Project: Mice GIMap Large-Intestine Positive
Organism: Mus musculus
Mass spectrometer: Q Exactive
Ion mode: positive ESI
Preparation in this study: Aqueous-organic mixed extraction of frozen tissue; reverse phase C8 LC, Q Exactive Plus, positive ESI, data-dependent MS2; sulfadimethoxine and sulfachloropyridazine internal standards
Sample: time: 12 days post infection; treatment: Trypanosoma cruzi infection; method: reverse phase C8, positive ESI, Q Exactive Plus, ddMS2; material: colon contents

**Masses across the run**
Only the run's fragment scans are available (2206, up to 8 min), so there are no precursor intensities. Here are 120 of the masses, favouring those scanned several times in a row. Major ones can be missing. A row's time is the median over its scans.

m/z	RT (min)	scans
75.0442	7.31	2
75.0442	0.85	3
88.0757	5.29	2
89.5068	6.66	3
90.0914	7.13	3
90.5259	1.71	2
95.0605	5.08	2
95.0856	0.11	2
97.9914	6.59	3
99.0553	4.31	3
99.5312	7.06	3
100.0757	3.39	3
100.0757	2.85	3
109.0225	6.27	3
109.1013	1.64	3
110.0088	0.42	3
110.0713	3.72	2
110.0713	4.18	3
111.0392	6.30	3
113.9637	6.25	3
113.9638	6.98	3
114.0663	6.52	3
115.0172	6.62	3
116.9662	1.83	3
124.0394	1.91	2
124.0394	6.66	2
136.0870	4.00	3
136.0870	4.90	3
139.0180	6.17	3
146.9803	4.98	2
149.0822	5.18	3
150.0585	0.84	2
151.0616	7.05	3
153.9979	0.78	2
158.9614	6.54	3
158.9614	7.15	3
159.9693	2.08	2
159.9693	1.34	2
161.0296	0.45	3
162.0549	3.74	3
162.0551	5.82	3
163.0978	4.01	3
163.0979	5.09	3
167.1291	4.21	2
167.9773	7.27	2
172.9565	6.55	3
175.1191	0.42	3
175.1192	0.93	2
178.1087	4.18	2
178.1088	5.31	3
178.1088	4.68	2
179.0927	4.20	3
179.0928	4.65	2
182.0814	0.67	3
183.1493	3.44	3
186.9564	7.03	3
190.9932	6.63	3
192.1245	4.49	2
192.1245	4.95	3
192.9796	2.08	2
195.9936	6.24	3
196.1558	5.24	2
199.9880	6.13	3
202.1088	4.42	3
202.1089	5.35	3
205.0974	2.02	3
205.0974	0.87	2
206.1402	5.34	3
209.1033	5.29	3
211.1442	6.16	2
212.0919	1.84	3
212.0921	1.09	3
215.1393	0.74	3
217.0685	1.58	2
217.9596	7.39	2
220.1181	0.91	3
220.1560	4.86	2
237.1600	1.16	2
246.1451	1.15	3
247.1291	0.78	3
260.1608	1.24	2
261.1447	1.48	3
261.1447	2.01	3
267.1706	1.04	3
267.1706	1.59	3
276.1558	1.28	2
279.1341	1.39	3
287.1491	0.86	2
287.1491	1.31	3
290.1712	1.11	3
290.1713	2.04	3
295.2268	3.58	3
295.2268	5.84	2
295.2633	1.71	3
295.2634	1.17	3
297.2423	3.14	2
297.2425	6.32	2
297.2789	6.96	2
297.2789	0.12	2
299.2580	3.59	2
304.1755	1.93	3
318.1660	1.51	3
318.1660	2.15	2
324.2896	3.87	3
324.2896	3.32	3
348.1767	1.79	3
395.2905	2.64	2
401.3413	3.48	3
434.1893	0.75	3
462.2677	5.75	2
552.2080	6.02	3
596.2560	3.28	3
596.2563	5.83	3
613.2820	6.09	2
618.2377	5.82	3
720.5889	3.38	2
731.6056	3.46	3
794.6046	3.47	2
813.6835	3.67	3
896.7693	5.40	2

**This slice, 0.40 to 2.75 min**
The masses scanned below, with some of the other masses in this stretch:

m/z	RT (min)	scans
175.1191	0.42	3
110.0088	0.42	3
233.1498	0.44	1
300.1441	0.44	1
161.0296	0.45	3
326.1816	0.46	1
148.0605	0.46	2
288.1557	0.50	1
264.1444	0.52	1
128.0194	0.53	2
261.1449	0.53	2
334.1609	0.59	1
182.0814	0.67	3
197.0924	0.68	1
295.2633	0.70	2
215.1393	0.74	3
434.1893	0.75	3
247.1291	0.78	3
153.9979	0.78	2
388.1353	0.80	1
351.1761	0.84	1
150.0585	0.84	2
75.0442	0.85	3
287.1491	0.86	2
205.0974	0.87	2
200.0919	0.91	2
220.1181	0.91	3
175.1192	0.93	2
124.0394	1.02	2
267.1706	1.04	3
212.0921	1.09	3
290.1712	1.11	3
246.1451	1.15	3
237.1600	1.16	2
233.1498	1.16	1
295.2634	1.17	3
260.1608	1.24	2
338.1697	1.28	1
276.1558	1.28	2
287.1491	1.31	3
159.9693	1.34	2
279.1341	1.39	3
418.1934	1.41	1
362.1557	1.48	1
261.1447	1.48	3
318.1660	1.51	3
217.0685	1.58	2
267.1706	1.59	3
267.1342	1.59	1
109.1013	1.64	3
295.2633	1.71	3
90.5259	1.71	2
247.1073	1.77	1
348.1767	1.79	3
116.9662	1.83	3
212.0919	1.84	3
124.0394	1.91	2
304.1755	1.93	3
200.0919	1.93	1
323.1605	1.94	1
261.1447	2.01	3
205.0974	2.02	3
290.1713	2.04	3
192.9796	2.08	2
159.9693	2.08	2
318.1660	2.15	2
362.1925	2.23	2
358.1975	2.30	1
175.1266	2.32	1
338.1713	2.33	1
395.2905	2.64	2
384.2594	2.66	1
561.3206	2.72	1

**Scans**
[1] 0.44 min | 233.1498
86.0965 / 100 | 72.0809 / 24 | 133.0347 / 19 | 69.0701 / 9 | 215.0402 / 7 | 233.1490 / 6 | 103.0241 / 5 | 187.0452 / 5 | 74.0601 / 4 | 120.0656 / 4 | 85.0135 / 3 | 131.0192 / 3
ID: Ion C10H21N2O4+, likely [M+H]+ of C10H20N2O4; structure open. Confidence 0.91. Class: Carboxylic acids and derivatives.
Peak assignments:
- 69.0701 = C5H9+ loss of C5H12N2O4
- 72.0809 = C4H10N+ loss of C6H11NO4
- 86.0965 = C5H12N+ loss of C5H9NO4
- 233.1490 = precursor
Candidates for C10H20N2O4 [M+H]+, with the chance of each:
- Ile-Thr, CCC(C)C(N)C(=O)NC(C(=O)O)C(C)O: 0.15
- CCC(C)C(NC(=O)C(N)CCO)C(=O)O (in silico): 0.03
- other: 0.82

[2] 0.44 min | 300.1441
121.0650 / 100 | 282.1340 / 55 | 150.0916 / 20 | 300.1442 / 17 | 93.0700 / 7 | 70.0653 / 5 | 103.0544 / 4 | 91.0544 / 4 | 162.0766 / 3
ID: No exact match. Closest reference: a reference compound, O=C(O)C(O)C(O)C(O)C(O)CNCCc1ccc(O)cc1 ([M+H]+ 316.1391), shifted by -15.9949 (-O). Likely C14H21NO6, observed as [M+H]+. The link is tentative.
Peak assignments:
- 91.0544 = C7H7+
- 93.0700 = C7H9+
- 121.0650 = C8H9O+ loss of C6H13NO5
- 150.0916 = C9H12NO+ loss of C5H10O5
- 162.0766 = C6H12NO4+ loss of C8H10O2
- 282.1340 = C14H20NO5+ loss of H2O
- 300.1442 = precursor

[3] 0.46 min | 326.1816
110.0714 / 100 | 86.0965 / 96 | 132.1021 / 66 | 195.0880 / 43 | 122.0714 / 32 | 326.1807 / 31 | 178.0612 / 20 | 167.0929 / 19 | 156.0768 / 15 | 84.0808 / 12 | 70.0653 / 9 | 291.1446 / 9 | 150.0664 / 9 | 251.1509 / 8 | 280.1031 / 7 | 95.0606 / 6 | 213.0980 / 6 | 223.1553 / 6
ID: Ion C14H24N5O4+, likely [M+H]+ of C14H23N5O4; structure open. Confidence 0.93. Class: Polypeptides.
Peak assignments:
- 70.0653 = C4H8N+
- 84.0808 = C5H10N+
- 86.0965 = C5H12N+
- 95.0606 = C5H7N2+
- 110.0714 = C5H8N3+
- 122.0714 = C6H8N3+
- 132.1021 = C6H14NO2+ loss of C8H10N4O2
- 150.0664 = C7H8N3O+ loss of C7H16N2O3
- 156.0768 = C6H10N3O2+ loss of C8H14N2O2
- 167.0929 = C7H11N4O+ loss of C7H13NO3
- 178.0612 = C8H8N3O2+ loss of C6H16N2O2
- 195.0880 = C8H11N4O2+ loss of C6H13NO2
- 213.0980 = C8H13N4O3+ loss of C6H11NO
- 223.1553 = C11H19N4O+ loss of C3H5NO3
- 251.1509 = C12H19N4O2+ loss of C2H5NO2
- 291.1446 = C14H19N4O3+ loss of H2O + NH3
- 326.1807 = precursor

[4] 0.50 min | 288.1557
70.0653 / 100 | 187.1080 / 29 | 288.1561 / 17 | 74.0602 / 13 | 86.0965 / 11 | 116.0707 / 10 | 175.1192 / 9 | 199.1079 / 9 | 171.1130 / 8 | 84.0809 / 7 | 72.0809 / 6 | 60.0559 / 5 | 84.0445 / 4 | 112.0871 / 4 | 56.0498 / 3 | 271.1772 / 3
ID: Ion C12H22N3O5+, likely [M+H]+ of C12H21N3O5; structure open. Confidence 0.99.
Peak assignments:
- 70.0653 = C4H8N+
- 72.0809 = C4H10N+
- 74.0602 = C3H8NO+
- 84.0445 = C4H6NO+
- 84.0809 = C5H10N+
- 86.0965 = C5H12N+
- 116.0707 = C5H10NO2+ loss of C7H12N2O3
- 171.1130 = C8H15N2O2+ loss of C4H7NO3
- 187.1080 = C8H15N2O3+ loss of C4H7NO2
- 199.1079 = C9H15N2O3+ loss of C3H7NO2
- 288.1561 = precursor

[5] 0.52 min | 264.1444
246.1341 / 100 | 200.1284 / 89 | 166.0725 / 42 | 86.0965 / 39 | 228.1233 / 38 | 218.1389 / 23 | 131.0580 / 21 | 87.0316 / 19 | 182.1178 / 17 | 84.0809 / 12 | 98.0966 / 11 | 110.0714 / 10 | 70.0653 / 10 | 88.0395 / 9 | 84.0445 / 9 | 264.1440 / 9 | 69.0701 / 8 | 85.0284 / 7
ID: Ion C11H22NO6+, likely [M+H]+ of C11H21NO6; structure open. Confidence 0.97. Class: Carboxylic acids and derivatives.
Peak assignments:
- 69.0701 = C5H9+ loss of C6H13NO6
- 70.0653 = C4H8N+ loss of C7H14O6
- 84.0445 = C4H6NO+ loss of C7H16O5
- 84.0809 = C5H10N+ loss of C6H12O6
- 85.0284 = C4H5O2+ loss of C7H17NO4
- 86.0965 = C5H12N+ loss of C6H10O6
- 88.0395 = C3H6NO2+ loss of C8H16O4
- 98.0966 = C6H12N+ loss of C5H10O6
- 182.1178 = C10H16NO2+
- 200.1284 = C10H18NO3+ loss of CH2O2 + H2O
- 218.1389 = C10H20NO4+ loss of CH2O2
- 228.1233 = C11H18NO4+ loss of 2 H2O
- 246.1341 = C11H20NO5+ loss of H2O
- 264.1440 = precursor
Candidates for C11H21NO6 [M+H]+, with the chance of each:
- CC(C)CC(NCC(=O)C(O)C(O)CO)C(=O)O: 0.42
- CC(C)CC(NCC1(O)OCC(O)C1O)C(=O)O (in silico): 0.06
- CCC(C)C(NCC(=O)C(O)C(O)CO)C(=O)O: 0.04
- other: 0.48

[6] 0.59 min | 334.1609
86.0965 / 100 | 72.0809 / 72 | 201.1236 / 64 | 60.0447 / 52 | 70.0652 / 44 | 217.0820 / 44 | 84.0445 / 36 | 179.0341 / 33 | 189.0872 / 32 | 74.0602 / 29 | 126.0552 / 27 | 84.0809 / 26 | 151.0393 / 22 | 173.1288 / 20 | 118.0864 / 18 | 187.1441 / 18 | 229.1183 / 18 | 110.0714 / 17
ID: Ion C13H24N3O7+, likely [M+H]+ of C13H23N3O7; structure open. Confidence 0.97.
Peak assignments:
- 60.0447 = C2H6NO+
- 70.0652 = C4H8N+
- 72.0809 = C4H10N+
- 74.0602 = C3H8NO+
- 84.0445 = C4H6NO+
- 84.0809 = C5H10N+
- 86.0965 = C5H12N+
- 110.0714 = C5H8N3+
- 118.0864 = C5H12NO2+
- 126.0552 = C6H8NO2+
- 151.0393 = C8H7O3+
- 173.1288 = C8H17N2O2+ loss of C5H7NO5
- 179.0341 = C9H7O4+
- 187.1441 = C9H19N2O2+ loss of C4H5NO5
- 189.0872 = C7H13N2O4+ loss of C6H11NO3
- 201.1236 = C9H17N2O3+ loss of C4H7NO4
- 217.0820 = C8H13N2O5+ loss of C5H11NO2
- 229.1183 = C10H17N2O4+ loss of C3H7NO3
Candidates for C13H23N3O7 [M+H]+, with the chance of each:
- Ser-Glu-Val, CC(C)C(NC(=O)C(CCC(=O)O)NC(=O)C(N)CO)C(=O)O: 0.11
- Glu-Val-Ser, CC(C)C(NC(=O)C(N)CCC(=O)O)C(=O)NC(CO)C(=O)O: 0.03
- other: 0.86

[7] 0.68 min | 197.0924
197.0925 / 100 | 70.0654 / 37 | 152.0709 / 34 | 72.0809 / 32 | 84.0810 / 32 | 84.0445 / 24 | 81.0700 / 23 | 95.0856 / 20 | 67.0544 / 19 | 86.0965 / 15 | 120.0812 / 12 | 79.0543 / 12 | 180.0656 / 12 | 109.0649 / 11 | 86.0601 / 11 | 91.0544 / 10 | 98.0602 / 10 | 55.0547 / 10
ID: The ion is C9H13N2O3+. Confidence 0.95.
Peak assignments:
- 55.0547 = C4H7+ loss of C5H6N2O3
- 67.0544 = C5H7+ loss of C4H6N2O3
- 70.0654 = C4H8N+ loss of C5H5NO3
- 72.0809 = C4H10N+ loss of C5H3NO3
- 79.0543 = C6H7+ loss of C3H6N2O3
- 81.0700 = C6H9+ loss of C3H4N2O3
- 84.0445 = C4H6NO+ loss of C5H7NO2
- 84.0810 = C5H10N+ loss of C4H3NO3
- 86.0601 = C4H8NO+ loss of C5H5NO2
- 91.0544 = C7H7+ loss of C2H6N2O3
- 95.0856 = C7H11+ loss of C2H2N2O3
- 98.0602 = C5H8NO+ loss of C4H5NO2
- 109.0649 = C7H9O+ loss of C2H4N2O2
- 120.0812 = C8H10N+ loss of CH3NO3
- 152.0709 = C8H10NO2+ loss of CH3NO
- 180.0656 = C9H10NO3+ loss of NH3
- 197.0925 = precursor

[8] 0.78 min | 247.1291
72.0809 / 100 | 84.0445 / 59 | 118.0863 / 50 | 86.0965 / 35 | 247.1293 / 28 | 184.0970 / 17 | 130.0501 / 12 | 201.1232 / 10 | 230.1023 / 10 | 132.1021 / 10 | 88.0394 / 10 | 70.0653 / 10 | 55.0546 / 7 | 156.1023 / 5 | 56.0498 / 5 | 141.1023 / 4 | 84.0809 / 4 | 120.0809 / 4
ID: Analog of gamma-Glutamylleucine (CC(C)CC(NC(=O)CCC(N)C(=O)O)C(=O)O); mass difference -14.0157, -CH2. Likely C10H18N2O5, observed as [M+H]+. The link is tentative.
Peak assignments:
- 56.0498 = C3H6N+ loss of C7H13NO5
- 72.0809 = C4H10N+ loss of C6H9NO5
- 84.0445 = C4H6NO+ loss of C6H13NO4
- 86.0965 = C5H12N+ loss of C5H7NO5
- 88.0394 = C3H6NO2+ loss of C7H13NO3
- 118.0863 = C5H12NO2+ loss of C5H7NO3
- 130.0501 = C5H8NO3+ loss of C5H11NO2
- 132.1021 = C6H14NO2+ loss of C4H5NO3
- 156.1023 = C8H14NO2+ loss of C2H5NO3
- 184.0970 = C9H14NO3+ loss of CH5NO2
- 230.1023 = C10H16NO5+ loss of NH3
- 247.1293 = precursor

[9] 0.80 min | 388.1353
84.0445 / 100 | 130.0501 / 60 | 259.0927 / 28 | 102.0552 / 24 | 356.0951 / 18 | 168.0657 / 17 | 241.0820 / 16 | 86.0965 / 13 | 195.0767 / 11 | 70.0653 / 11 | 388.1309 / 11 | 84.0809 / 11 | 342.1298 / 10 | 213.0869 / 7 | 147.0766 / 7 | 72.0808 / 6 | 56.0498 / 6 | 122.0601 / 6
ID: The ion is C15H22N3O9+. Confidence 0.93. Class: Carboxylic acids and derivatives.
Peak assignments:
- 56.0498 = C3H6N+
- 70.0653 = C4H8N+
- 72.0808 = C4H10N+
- 84.0445 = C4H6NO+
- 84.0809 = C5H10N+
- 86.0965 = C5H12N+
- 102.0552 = C4H8NO2+
- 122.0601 = C7H8NO+
- 130.0501 = C5H8NO3+
- 147.0766 = C5H11N2O3+
- 168.0657 = C8H10NO3+
- 195.0767 = C9H11N2O3+ loss of C6H11NO6
- 213.0869 = C9H13N2O4+ loss of C6H9NO5
- 241.0820 = C10H13N2O5+ loss of C5H9NO4
- 259.0927 = C10H15N2O6+ loss of C5H7NO3
- 342.1298 = C14H20N3O7+ loss of CH2O2
- 388.1309 = precursor

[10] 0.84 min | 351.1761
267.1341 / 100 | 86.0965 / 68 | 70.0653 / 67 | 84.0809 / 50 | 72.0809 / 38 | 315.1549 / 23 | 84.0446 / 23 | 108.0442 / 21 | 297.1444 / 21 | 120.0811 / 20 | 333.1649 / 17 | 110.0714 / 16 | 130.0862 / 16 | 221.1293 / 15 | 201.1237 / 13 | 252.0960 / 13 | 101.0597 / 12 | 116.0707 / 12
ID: Formula C14H26N2O8 ([M+H]+), rings plus double bonds: 3. No structure assigned.
Peak assignments:
- 70.0653 = C4H8N+
- 72.0809 = C4H10N+
- 84.0446 = C4H6NO+
- 84.0809 = C5H10N+
- 86.0965 = C5H12N+
- 101.0597 = C5H9O2+
- 108.0442 = C6H6NO+
- 116.0707 = C5H10NO2+
- 120.0811 = C8H10N+
- 130.0862 = C6H12NO2+
- 201.1237 = C9H17N2O3+ loss of C5H10O5
- 221.1293 = C12H17N2O2+
- 267.1341 = C13H19N2O4+
- 297.1444 = C14H21N2O5+ loss of 3 H2O
- 315.1549 = C14H23N2O6+ loss of 2 H2O
- 333.1649 = C14H25N2O7+ loss of H2O

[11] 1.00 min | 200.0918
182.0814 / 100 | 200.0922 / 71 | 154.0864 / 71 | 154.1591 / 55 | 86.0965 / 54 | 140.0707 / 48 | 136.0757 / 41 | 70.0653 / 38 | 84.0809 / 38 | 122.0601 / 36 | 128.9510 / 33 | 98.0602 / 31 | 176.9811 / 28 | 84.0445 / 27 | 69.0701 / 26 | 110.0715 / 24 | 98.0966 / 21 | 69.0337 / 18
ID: The ion is C9H14NO4+. Confidence 0.98.
Peak assignments:
- 69.0337 = C4H5O+ loss of C5H9NO3
- 69.0701 = C5H9+ loss of C4H5NO4
- 70.0653 = C4H8N+ loss of C5H6O4
- 84.0445 = C4H6NO+ loss of C5H8O3
- 84.0809 = C5H10N+ loss of C4H4O4
- 86.0965 = C5H12N+ loss of C4H2O4
- 98.0602 = C5H8NO+ loss of C4H6O3
- 98.0966 = C6H12N+ loss of C3H2O4
- 122.0601 = C7H8NO+ loss of C2H6O3
- 136.0757 = C8H10NO+ loss of CH2O2 + H2O
- 140.0707 = C7H10NO2+ loss of C2H4O2
- 154.0864 = C8H12NO2+ loss of CH2O2
- 182.0814 = C9H12NO3+ loss of H2O
- 200.0922 = precursor

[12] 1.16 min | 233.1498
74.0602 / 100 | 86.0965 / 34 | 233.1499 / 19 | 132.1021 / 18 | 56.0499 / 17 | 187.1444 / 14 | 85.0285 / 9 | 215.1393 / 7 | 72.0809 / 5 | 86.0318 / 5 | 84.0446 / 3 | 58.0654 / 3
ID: The ion is C10H21N2O4+. Confidence 1.00.
Peak assignments:
- 56.0499 = C3H6N+ loss of C7H15NO4
- 72.0809 = C4H10N+ loss of C6H11NO4
- 74.0602 = C3H8NO+ loss of C7H13NO3
- 85.0285 = C4H5O2+ loss of C6H16N2O2
- 86.0965 = C5H12N+ loss of C5H9NO4
- 132.1021 = C6H14NO2+ loss of C4H7NO2
- 187.1444 = C9H19N2O2+ loss of CH2O2
- 215.1393 = C10H19N2O3+ loss of H2O
- 233.1499 = precursor

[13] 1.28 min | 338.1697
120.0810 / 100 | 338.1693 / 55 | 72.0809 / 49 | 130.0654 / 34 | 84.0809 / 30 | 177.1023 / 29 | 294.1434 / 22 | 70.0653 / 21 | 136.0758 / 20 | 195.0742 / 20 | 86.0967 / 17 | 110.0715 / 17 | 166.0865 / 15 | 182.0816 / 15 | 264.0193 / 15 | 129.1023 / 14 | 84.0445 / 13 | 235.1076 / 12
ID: Low-mass fragments fit 166.0865 C9H12NO2+, 136.0758 C8H10NO+, 130.0654 C9H8N+, 129.1023 C6H13N2O+, 120.0810 C8H10N+, 110.0715 C5H8N3+, 86.0967 C5H12N+, 84.0809 C5H10N+, 84.0445 C4H6NO+, 72.0809 C4H10N+, 70.0653 C4H8N+. No confident formula. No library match.

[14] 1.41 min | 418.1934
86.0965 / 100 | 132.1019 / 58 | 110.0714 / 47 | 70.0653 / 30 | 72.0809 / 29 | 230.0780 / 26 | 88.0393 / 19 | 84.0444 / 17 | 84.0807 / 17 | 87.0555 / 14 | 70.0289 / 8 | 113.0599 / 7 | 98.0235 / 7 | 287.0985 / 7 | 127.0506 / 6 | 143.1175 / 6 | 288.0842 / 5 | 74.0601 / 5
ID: Ion C16H28N5O8+, likely [M+H]+ of C16H27N5O8; structure open. Confidence 0.96.
Peak assignments:
- 70.0289 = C3H4NO+
- 70.0653 = C4H8N+
- 72.0809 = C4H10N+
- 74.0601 = C3H8NO+
- 84.0444 = C4H6NO+
- 84.0807 = C5H10N+
- 86.0965 = C5H12N+
- 87.0555 = C3H7N2O+
- 88.0393 = C3H6NO2+
- 98.0235 = C4H4NO2+
- 110.0714 = C5H8N3+
- 113.0599 = C6H9O2+
- 127.0506 = C5H7N2O2+
- 132.1019 = C6H14NO2+
- 143.1175 = C7H15N2O+
- 230.0780 = C8H12N3O5+ loss of C8H16N2O3
- 287.0985 = C10H15N4O6+ loss of C6H13NO2

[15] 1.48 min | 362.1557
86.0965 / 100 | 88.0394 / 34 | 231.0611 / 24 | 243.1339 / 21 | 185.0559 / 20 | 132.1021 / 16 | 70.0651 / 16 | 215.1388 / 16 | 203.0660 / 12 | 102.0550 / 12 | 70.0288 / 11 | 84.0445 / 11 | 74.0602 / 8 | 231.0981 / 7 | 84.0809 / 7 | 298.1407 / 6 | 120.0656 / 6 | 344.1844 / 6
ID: Ion C14H24N3O8+, likely [M+H]+ of C14H23N3O8; structure open. Confidence 0.96.
Peak assignments:
- 70.0288 = C3H4NO+
- 70.0651 = C4H8N+
- 74.0602 = C3H8NO+
- 84.0445 = C4H6NO+
- 84.0809 = C5H10N+
- 86.0965 = C5H12N+
- 88.0394 = C3H6NO2+
- 102.0550 = C4H8NO2+
- 120.0656 = C4H10NO3+
- 132.1021 = C6H14NO2+
- 185.0559 = C7H9N2O4+ loss of C7H15NO4
- 203.0660 = C7H11N2O5+ loss of C7H13NO3
- 215.1388 = C10H19N2O3+ loss of C4H5NO5
- 231.0611 = C8H11N2O6+ loss of C6H13NO2
- 231.0981 = C9H15N2O5+ loss of C5H9NO3
- 243.1339 = C11H19N2O4+ loss of C3H5NO4
- 298.1407 = C13H20N3O5+ loss of CH2O2 + H2O
Candidates for C14H23N3O8 [M+H]+, with the chance of each:
- Asp-Asp-Ile, CCC(C)C(NC(=O)C(CC(=O)O)NC(=O)C(N)CC(=O)O)C(=O)O: 0.12
- Asp-Asp-Leu, CC(C)CC(NC(=O)C(CC(=O)O)NC(=O)C(N)CC(=O)O)C(=O)O: 0.11
- other: 0.77

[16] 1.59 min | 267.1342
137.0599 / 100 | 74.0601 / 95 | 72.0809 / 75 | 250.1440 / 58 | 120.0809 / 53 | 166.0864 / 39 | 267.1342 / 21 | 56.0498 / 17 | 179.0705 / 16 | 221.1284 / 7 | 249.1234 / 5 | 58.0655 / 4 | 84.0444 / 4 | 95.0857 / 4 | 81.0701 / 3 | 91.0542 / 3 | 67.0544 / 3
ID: Likely H-Thr-Phe-OH, CC(O)C(N)C(=O)NC(Cc1ccccc1)C(=O)O or a close isomer (C13H18N2O4, [M+H]+). Confidence 0.82. Class: Carboxylic acids and derivatives.
Peak assignments:
- 56.0498 = C3H6N+
- 58.0655 = C3H8N+
- 72.0809 = C4H10N+ loss of C9H9NO4
- 74.0601 = C3H8NO+ loss of C10H11NO3
- 84.0444 = C4H6NO+ loss of C9H13NO3
- 120.0809 = C8H10N+ loss of C5H9NO4
- 137.0599 = C8H9O2+ loss of C5H10N2O2
- 166.0864 = C9H12NO2+ loss of C4H7NO2
- 179.0705 = C10H11O3+ loss of C3H8N2O
- 221.1284 = C12H17N2O2+ loss of CH2O2
- 249.1234 = C13H17N2O3+ loss of H2O
- 267.1342 = precursor

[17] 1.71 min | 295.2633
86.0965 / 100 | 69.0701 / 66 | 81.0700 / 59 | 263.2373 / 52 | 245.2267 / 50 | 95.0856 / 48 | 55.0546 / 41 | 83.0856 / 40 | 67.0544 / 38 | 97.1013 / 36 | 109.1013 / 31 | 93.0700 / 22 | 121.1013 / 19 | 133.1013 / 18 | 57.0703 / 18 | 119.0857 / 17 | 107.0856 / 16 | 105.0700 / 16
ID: The ion is best explained as C19H35O2+.
Peak assignments:
- 55.0546 = C4H7+
- 57.0703 = C4H9+
- 67.0544 = C5H7+
- 69.0701 = C5H9+
- 81.0700 = C6H9+
- 83.0856 = C6H11+
- 93.0700 = C7H9+
- 95.0856 = C7H11+
- 97.1013 = C7H13+ loss of C12H22O2
- 105.0700 = C8H9+
- 107.0856 = C8H11+ loss of C11H24O2
- 109.1013 = C8H13+ loss of C11H22O2
- 119.0857 = C9H11+
- 121.1013 = C9H13+ loss of C10H22O2
- 133.1013 = C10H13+
- 245.2267 = C18H29+
- 263.2373 = C18H31O+ loss of CH4O

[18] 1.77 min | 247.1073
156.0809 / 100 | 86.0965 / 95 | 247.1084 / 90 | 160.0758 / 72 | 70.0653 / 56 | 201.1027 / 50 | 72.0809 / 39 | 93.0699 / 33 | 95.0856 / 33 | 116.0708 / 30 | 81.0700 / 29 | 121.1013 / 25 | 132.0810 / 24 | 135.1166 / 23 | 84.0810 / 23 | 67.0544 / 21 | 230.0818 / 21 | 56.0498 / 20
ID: The ion is C13H15N2O3+. Confidence 0.99.
Peak assignments:
- 56.0498 = C3H6N+ loss of C10H9NO3
- 67.0544 = C5H7+ loss of C8H8N2O3
- 70.0653 = C4H8N+ loss of C9H7NO3
- 72.0809 = C4H10N+ loss of C9H5NO3
- 81.0700 = C6H9+ loss of C7H6N2O3
- 84.0810 = C5H10N+ loss of C8H5NO3
- 93.0699 = C7H9+ loss of C6H6N2O3
- 95.0856 = C7H11+ loss of C6H4N2O3
- 116.0708 = C5H10NO2+ loss of C8H5NO
- 121.1013 = C9H13+ loss of C4H2N2O3
- 132.0810 = C9H10N+ loss of C4H5NO3
- 135.1166 = C10H15+ loss of C3N2O3
- 156.0809 = C11H10N+ loss of C2H5NO3
- 160.0758 = C10H10NO+ loss of C3H5NO2
- 201.1027 = C12H13N2O+ loss of CH2O2
- 230.0818 = C13H12NO3+ loss of NH3
- 247.1084 = precursor

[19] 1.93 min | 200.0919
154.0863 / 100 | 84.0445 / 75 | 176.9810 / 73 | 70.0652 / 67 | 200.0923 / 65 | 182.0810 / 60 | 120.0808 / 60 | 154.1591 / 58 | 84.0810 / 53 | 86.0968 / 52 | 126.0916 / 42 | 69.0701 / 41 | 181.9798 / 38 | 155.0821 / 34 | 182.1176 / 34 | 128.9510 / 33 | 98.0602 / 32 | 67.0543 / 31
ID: The ion is C9H14NO4+. Confidence 0.99.
Peak assignments:
- 67.0543 = C5H7+ loss of C4H7NO4
- 69.0701 = C5H9+ loss of C4H5NO4
- 70.0652 = C4H8N+ loss of C5H6O4
- 84.0445 = C4H6NO+ loss of C5H8O3
- 84.0810 = C5H10N+ loss of C4H4O4
- 86.0968 = C5H12N+ loss of C4H2O4
- 98.0602 = C5H8NO+ loss of C4H6O3
- 120.0808 = C8H10N+ loss of CH4O4
- 126.0916 = C7H12NO+ loss of C2H2O3
- 154.0863 = C8H12NO2+ loss of CH2O2
- 182.0810 = C9H12NO3+ loss of H2O
- 200.0923 = precursor

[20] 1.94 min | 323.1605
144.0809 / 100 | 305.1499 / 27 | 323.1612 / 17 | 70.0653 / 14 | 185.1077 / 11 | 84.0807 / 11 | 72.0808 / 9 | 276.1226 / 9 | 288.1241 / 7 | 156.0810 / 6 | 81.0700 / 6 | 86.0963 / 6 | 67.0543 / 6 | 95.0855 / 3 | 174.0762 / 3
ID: Ion C16H23N2O5+, likely [M+H]+ of C16H22N2O5; structure open. Confidence 0.97.
Peak assignments:
- 67.0543 = C5H7+
- 70.0653 = C4H8N+
- 72.0808 = C4H10N+
- 81.0700 = C6H9+
- 84.0807 = C5H10N+
- 86.0963 = C5H12N+
- 144.0809 = C10H10N+ loss of C6H13NO5
- 156.0810 = C11H10N+ loss of C5H13NO5
- 185.1077 = C12H13N2+ loss of C4H10O5
- 276.1226 = C15H18NO4+ loss of CH5NO
- 288.1241 = C16H18NO4+ loss of H2O + NH3
- 305.1499 = C16H21N2O4+ loss of H2O
- 323.1612 = precursor

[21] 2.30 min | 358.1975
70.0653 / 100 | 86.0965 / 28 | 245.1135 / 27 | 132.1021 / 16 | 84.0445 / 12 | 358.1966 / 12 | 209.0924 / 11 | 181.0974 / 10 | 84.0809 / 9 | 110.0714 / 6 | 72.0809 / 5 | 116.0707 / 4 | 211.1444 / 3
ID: Ion C16H28N3O6+, likely [M+H]+ of C16H27N3O6; structure open. Confidence 0.94.
Peak assignments:
- 70.0653 = C4H8N+
- 72.0809 = C4H10N+
- 84.0445 = C4H6NO+
- 84.0809 = C5H10N+
- 86.0965 = C5H12N+
- 110.0714 = C5H8N3+
- 116.0707 = C5H10NO2+
- 132.1021 = C6H14NO2+
- 181.0974 = C9H13N2O2+ loss of C7H15NO4
- 209.0924 = C10H13N2O3+ loss of C6H15NO3
- 245.1135 = C10H17N2O5+ loss of C6H11NO
- 358.1966 = precursor
Candidates for C16H27N3O6 [M+H]+, with the chance of each:
- Pro-Glu-Ile, CCC(C)C(NC(=O)C(CCC(=O)O)NC(=O)C1CCCN1)C(=O)O: 0.12
- Glu-Ile-Pro, CCC(C)C(NC(=O)C(N)CCC(=O)O)C(=O)N1CCCC1C(=O)O: 0.03
- other: 0.85

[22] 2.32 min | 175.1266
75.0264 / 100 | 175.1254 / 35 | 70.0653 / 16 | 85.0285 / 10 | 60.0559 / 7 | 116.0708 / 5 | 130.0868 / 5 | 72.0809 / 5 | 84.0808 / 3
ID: Ion C8H19N2S+, likely [M+H]+ of C8H18N2S; structure open. Confidence 0.92.
Peak assignments:
- 70.0653 = C4H8N+ loss of C4H11NS
- 72.0809 = C4H10N+ loss of C4H9NS
- 75.0264 = C3H7S+ loss of C5H12N2
- 175.1254 = precursor

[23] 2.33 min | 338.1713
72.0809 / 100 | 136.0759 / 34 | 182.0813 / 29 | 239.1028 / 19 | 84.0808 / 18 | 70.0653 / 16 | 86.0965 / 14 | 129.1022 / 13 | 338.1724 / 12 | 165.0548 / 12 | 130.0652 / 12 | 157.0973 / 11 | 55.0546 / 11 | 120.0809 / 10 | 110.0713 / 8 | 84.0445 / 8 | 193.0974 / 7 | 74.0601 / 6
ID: Ion C16H24N3O5+, likely [M+H]+ of C16H23N3O5; structure open. Confidence 0.99.
Peak assignments:
- 55.0546 = C4H7+
- 70.0653 = C4H8N+
- 72.0809 = C4H10N+
- 74.0601 = C3H8NO+
- 84.0445 = C4H6NO+
- 84.0808 = C5H10N+
- 86.0965 = C5H12N+
- 110.0713 = C5H8N3+
- 120.0809 = C8H10N+
- 129.1022 = C6H13N2O+
- 130.0652 = C9H8N+
- 136.0759 = C8H10NO+
- 157.0973 = C7H13N2O2+ loss of C9H11NO3
- 165.0548 = C9H9O3+ loss of C7H15N3O2
- 182.0813 = C9H12NO3+ loss of C7H12N2O2
- 193.0974 = C10H13N2O2+ loss of C6H11NO3
- 239.1028 = C11H15N2O4+ loss of C5H9NO
- 338.1724 = precursor
Candidates for C16H23N3O5 [M+H]+, with the chance of each:
- Val-Gly-Tyr, CC(C)C(N)C(=O)NCC(=O)NC(Cc1ccc(O)cc1)C(=O)O: 0.47
- Gly-Val-Tyr, CC(C)C(NC(=O)CN)C(=O)NC(Cc1ccc(O)cc1)C(=O)O: 0.07
- other: 0.46

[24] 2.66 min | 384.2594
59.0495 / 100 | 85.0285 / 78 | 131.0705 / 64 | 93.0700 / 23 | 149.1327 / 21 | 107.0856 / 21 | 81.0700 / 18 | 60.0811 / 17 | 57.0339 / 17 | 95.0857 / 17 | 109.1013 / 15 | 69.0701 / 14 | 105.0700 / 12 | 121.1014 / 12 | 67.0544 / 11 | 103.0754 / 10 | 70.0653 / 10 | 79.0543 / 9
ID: Formula candidates: C17H38NO8+ 0.82. Under C17H38NO8+: fragments: 149.1327 C11H17+, 131.0705 C6H11O3+, 121.1014 C9H13+, 109.1013 C8H13+, 107.0856 C8H11+, 105.0700 C8H9+, 103.0754 C5H11O2+, 95.0857 C7H11+, 93.0700 C7H9+, 85.0285 C4H5O2+, 81.0700 C6H9+, 79.0543 C6H7+, 69.0701 C5H9+, 67.0544 C5H7+, 59.0495 C3H7O+, 57.0339 C3H5O+. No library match.

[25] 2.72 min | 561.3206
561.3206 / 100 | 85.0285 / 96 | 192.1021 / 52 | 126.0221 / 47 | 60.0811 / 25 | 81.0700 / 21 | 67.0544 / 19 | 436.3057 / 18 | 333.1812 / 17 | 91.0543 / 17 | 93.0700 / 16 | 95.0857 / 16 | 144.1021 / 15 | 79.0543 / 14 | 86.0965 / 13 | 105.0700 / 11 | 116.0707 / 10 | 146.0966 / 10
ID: Low-mass fragments fit 146.0966 C10H12N+, 144.1021 C7H14NO2+, 116.0707 C5H10NO2+, 105.0700 C8H9+, 95.0857 C7H11+, 93.0700 C7H9+, 91.0543 C7H7+, 86.0965 C5H12N+, 85.0285 C4H5O2+, 81.0700 C6H9+, 79.0543 C6H7+, 67.0544 C5H7+, 60.0811 C3H10N+. Formula candidates: C27H49N2O8S+ 0.17. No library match.

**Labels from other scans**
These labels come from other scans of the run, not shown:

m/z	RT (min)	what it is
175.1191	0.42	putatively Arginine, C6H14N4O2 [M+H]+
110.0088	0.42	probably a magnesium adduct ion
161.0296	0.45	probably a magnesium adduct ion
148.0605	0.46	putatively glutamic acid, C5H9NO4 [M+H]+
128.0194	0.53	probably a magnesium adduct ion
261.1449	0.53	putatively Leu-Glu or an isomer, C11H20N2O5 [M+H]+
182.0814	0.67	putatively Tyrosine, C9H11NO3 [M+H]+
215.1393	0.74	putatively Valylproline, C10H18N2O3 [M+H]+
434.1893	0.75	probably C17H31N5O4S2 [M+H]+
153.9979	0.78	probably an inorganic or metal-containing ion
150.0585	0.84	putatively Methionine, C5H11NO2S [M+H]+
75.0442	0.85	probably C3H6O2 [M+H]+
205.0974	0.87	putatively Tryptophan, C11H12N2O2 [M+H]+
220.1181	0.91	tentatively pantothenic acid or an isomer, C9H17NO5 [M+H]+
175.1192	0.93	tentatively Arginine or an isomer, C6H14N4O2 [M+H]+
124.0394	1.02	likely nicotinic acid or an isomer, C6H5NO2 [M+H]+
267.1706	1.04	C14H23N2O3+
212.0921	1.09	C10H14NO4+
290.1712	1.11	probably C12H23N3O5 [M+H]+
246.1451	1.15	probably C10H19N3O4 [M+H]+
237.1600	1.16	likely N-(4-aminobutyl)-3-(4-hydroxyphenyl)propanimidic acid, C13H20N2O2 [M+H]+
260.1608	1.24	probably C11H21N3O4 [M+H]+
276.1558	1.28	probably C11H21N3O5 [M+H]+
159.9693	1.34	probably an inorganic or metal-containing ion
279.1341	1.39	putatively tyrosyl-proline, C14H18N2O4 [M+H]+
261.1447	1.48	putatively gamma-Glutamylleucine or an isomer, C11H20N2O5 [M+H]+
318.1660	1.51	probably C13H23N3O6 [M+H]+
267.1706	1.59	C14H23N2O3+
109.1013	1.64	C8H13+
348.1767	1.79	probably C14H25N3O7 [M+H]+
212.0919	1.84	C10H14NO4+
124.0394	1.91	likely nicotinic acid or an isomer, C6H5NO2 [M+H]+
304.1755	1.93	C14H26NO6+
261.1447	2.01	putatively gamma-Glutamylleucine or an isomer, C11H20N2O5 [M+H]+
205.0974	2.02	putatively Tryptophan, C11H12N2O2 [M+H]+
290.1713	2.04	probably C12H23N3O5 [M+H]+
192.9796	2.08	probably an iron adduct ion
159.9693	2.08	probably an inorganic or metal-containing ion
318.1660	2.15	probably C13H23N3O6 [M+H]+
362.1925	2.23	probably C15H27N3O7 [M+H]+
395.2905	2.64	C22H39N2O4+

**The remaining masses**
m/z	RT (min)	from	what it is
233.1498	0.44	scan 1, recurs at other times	probably C10H20N2O4 [M+H]+ (perhaps background, or a peak's tail)
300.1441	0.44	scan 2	probably C14H21NO6 [M+H]+
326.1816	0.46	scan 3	probably C14H23N5O4 [M+H]+
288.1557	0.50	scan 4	probably C12H21N3O5 [M+H]+
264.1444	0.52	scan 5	probably C11H21NO6 [M+H]+
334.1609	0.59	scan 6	probably C13H23N3O7 [M+H]+
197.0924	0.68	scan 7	C9H13N2O3+
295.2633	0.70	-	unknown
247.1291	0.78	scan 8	probably C10H18N2O5 [M+H]+
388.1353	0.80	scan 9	C15H22N3O9+
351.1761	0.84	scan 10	probably C14H26N2O8 [M+H]+
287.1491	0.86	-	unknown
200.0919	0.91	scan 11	C9H14NO4+
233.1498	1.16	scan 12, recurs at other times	C10H21N2O4+ (perhaps background, or a peak's tail)
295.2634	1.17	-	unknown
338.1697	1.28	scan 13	unknown
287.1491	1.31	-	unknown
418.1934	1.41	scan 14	probably C16H27N5O8 [M+H]+
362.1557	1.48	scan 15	probably C14H23N3O8 [M+H]+
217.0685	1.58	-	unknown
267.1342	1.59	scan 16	likely H-Thr-Phe-OH or an isomer, C13H18N2O4 [M+H]+
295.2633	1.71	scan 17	C19H35O2+
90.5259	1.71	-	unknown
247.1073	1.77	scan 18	C13H15N2O3+
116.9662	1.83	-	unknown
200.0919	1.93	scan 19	C9H14NO4+
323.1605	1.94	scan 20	probably C16H22N2O5 [M+H]+
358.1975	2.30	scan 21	probably C16H27N3O6 [M+H]+
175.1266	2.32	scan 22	probably C8H18N2S [M+H]+
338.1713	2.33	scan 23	probably C16H23N3O5 [M+H]+
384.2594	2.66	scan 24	unknown
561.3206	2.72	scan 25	unknown